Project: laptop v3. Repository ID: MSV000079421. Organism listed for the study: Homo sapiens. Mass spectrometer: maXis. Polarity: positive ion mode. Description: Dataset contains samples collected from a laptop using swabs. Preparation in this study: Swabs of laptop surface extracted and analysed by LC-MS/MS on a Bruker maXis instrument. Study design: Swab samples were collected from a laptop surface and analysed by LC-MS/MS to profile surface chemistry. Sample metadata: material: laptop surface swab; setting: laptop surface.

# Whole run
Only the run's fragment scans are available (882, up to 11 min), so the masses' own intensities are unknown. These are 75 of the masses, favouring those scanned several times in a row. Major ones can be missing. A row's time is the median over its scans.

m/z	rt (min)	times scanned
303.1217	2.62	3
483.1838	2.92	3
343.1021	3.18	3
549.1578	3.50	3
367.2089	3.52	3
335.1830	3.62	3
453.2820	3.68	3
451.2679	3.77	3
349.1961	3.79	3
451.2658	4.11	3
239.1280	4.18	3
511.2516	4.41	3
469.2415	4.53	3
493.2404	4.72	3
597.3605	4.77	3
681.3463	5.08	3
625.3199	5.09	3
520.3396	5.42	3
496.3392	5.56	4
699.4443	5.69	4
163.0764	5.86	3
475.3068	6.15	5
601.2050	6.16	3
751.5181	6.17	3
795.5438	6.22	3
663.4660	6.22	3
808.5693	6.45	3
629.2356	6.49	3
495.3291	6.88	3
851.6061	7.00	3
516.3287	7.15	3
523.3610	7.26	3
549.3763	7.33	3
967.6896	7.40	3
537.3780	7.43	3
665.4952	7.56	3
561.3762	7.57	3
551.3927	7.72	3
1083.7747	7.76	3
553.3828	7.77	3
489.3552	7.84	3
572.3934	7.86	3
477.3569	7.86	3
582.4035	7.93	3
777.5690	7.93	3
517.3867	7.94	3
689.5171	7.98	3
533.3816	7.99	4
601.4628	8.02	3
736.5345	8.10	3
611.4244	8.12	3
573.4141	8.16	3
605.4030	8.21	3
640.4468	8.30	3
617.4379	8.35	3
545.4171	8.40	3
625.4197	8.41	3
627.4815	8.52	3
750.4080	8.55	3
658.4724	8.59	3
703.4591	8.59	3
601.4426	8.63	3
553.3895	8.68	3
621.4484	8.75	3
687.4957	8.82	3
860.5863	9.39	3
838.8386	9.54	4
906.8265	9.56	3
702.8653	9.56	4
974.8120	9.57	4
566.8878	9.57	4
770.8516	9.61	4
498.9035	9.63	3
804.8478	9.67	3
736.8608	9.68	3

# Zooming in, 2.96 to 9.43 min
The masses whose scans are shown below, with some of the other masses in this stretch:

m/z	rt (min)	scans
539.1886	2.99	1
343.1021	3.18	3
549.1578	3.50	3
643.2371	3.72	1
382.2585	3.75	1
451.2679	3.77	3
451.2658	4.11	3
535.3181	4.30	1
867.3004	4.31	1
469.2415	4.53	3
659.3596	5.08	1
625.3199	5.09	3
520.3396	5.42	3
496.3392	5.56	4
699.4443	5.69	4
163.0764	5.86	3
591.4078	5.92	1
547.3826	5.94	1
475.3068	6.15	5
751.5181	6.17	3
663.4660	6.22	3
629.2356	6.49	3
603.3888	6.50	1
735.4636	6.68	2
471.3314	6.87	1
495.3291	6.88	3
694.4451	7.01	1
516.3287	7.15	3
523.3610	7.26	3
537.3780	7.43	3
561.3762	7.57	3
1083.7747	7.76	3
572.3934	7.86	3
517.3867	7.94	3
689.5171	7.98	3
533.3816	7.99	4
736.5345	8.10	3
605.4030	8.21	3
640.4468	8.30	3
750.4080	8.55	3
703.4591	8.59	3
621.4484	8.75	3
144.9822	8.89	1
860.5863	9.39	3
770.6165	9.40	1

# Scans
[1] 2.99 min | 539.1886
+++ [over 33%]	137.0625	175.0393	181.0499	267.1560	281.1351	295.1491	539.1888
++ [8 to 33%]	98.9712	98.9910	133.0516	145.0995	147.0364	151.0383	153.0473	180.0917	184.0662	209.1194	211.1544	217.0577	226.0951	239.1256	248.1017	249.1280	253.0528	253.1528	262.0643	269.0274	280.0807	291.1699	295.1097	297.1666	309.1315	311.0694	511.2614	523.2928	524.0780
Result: Best ion formula, uncertain: C27H32NaO10+. Confidence 0.58.
Annotated peaks:
- m/z 539.1888 C27H32NaO10+ (precursor)
- m/z 295.1491 C23H19+
- m/z 291.1699 C19H24NaO+
- m/z 281.1351 C13H22NaO5+
- m/z 267.1560 C13H24NaO4+
- m/z 253.0528 C6H14NaO9+
- m/z 249.1280 C18H17O+
- m/z 248.1017 C12H17NaO4+•
- m/z 239.1256 C11H20NaO4+
- m/z 226.0951 C13H15NaO2+•
- m/z 181.0499 C9H9O4+
- m/z 175.0393 C10H7O3+
- m/z 151.0383 C8H7O3+

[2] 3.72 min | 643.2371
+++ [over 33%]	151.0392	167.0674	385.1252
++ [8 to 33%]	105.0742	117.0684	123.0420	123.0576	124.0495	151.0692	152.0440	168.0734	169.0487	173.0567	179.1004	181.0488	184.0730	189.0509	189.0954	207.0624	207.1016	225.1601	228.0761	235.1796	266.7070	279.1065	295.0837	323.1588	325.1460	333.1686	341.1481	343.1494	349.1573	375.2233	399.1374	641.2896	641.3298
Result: Best ion formula, uncertain: C33H39O13+. A better scan would help confirm this.

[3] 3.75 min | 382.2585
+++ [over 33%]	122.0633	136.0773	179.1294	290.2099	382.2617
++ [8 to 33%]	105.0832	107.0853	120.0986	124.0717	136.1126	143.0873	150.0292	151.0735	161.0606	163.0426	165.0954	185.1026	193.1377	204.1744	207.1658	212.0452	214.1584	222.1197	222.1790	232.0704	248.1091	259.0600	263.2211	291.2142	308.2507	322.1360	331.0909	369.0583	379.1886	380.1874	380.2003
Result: By mass alone: 150.0292 C6H4N3O2+, 136.1126 C9H14N+, 107.0853 C8H11+. No formula scored well. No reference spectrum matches.

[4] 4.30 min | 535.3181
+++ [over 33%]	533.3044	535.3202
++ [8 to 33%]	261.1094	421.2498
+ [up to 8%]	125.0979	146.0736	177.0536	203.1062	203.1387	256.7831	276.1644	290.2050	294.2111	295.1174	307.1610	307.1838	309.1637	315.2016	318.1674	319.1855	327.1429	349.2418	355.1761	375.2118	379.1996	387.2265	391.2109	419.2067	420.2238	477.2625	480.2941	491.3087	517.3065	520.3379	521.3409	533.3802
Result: Neutral losses: H2O to 517.3065. No formula scored well. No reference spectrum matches.

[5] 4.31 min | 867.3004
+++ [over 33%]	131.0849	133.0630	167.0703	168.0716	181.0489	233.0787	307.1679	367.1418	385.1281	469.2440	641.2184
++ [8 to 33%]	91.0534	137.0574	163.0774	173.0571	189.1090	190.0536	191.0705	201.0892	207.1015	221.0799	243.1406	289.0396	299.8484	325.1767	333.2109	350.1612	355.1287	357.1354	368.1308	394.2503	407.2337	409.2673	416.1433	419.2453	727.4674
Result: By mass alone: 131.0849 C10H11+, 91.0534 C7H7+. Possible markers: 91.0534 (benzyl or tropylium). No formula scored well. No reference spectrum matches.

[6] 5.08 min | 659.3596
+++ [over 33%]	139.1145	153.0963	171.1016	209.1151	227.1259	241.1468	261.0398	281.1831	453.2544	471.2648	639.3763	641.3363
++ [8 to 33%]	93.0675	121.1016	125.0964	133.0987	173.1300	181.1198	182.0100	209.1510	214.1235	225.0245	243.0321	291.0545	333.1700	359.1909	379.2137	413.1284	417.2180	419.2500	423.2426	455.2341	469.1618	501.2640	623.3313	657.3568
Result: By mass alone: 125.0964 C8H13O+, 121.1016 C9H13+. No formula scored well. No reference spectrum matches.

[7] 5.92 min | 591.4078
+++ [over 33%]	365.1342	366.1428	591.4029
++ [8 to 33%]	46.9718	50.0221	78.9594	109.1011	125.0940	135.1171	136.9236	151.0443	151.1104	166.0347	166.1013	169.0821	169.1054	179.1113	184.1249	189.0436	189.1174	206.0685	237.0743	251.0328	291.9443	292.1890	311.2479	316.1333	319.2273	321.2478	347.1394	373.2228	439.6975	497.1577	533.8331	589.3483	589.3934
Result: By mass alone: 135.1171 C10H15+, 109.1011 C8H13+. No formula scored well. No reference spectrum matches.

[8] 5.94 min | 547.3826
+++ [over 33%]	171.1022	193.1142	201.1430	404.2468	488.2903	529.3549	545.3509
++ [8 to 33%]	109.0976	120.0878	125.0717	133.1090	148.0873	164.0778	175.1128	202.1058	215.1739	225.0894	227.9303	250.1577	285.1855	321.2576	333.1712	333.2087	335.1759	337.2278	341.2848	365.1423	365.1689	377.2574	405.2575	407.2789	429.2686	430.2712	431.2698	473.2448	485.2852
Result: By mass alone: 171.1022 C9H15O3+, 125.0717 C6H9N2O+. No formula scored well. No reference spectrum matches.

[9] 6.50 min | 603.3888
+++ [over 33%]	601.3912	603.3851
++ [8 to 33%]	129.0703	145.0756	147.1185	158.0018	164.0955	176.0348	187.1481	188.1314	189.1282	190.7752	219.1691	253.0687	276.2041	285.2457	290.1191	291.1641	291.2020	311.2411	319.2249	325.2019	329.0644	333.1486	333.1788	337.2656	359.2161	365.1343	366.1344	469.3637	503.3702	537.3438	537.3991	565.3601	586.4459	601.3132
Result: By mass alone: 145.0756 C9H9N2+, 129.0703 C10H9+. No formula scored well. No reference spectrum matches.

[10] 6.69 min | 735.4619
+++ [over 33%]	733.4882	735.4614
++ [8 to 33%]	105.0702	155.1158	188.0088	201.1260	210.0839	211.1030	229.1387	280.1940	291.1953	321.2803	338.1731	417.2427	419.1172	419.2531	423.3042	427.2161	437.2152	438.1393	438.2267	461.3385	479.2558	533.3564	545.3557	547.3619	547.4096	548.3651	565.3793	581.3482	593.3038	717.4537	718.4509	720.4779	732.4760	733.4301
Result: Neutral losses: H2O to 717.4537. By mass alone: 105.0702 C8H9+. No formula scored well. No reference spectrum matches.

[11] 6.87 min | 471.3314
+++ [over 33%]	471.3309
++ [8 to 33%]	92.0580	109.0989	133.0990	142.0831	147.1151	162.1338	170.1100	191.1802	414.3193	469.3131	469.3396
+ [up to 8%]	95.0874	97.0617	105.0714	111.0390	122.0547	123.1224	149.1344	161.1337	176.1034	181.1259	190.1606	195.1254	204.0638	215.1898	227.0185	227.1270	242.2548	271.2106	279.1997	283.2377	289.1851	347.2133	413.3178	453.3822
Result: Best ion formula, uncertain: C26H47O7+.

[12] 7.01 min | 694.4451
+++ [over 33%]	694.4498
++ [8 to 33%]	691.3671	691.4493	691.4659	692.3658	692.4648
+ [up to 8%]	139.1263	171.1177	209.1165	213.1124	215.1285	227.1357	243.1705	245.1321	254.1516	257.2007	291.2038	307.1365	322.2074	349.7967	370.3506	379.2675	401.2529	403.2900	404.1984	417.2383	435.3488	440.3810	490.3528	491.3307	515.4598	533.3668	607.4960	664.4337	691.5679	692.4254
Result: Neutral losses: CH2O to 664.4337. By mass alone: 171.1177 C13H15+. No formula scored well. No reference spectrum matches.

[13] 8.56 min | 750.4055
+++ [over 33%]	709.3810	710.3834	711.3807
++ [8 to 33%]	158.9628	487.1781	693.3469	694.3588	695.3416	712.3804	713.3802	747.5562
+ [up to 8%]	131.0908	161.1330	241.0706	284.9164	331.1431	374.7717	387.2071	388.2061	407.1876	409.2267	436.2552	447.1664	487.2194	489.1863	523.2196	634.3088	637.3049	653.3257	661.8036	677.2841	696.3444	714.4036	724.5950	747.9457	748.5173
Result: By mass alone: 161.1330 C12H17+. Formula candidates: C39H60NO13+, score 0.17. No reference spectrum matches.

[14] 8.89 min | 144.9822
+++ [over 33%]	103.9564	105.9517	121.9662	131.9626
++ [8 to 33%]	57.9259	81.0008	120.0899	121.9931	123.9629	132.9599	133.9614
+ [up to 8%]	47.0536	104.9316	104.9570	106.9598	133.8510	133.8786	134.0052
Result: Reads as inorganic or metal-containing ion. Confidence 0.80.

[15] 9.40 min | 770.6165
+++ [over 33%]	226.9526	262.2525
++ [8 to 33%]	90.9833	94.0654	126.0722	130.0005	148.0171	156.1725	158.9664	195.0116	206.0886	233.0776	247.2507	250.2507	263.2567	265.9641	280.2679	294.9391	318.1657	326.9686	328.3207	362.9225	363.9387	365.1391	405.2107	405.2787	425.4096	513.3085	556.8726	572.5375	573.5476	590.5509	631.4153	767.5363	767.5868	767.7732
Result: Likely formula C44H83NO9 ([M+H]+, ion C44H84NO9+). Some main peaks are unassigned, so the spectrum may be mixed.

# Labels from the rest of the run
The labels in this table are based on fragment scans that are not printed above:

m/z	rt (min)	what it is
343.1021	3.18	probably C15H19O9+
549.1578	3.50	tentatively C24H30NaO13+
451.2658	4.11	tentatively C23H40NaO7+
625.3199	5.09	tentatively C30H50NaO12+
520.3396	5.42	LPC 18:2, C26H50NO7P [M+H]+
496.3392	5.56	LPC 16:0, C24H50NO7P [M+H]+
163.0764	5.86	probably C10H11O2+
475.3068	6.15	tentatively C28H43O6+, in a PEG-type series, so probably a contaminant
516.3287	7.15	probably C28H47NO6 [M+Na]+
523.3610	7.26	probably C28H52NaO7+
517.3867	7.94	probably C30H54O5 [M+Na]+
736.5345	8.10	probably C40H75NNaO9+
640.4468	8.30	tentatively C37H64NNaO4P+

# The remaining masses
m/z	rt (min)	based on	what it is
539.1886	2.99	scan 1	tentatively C27H32NaO10+
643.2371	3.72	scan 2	tentatively C33H39O13+
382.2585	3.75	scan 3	unknown
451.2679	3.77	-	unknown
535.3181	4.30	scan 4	unknown
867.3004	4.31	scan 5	unknown
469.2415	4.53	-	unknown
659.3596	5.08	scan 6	unknown
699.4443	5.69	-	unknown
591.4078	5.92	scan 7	unknown
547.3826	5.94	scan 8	unknown
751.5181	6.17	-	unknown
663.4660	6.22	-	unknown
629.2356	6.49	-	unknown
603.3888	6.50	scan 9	unknown
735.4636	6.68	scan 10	unknown
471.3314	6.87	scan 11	tentatively C26H47O7+
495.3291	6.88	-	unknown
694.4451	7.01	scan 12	unknown
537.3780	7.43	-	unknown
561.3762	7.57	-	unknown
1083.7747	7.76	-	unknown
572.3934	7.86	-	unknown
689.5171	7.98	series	likely a PEG-type polymer or detergent, in a series 44.026 Da apart in neutral mass
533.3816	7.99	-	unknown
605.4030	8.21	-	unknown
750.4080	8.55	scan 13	unknown
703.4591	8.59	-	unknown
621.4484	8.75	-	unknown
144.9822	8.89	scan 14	probably an inorganic or metal-containing ion
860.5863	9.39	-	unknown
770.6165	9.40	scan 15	probably C44H83NO9 [M+H]+ (the spectrum may be mixed)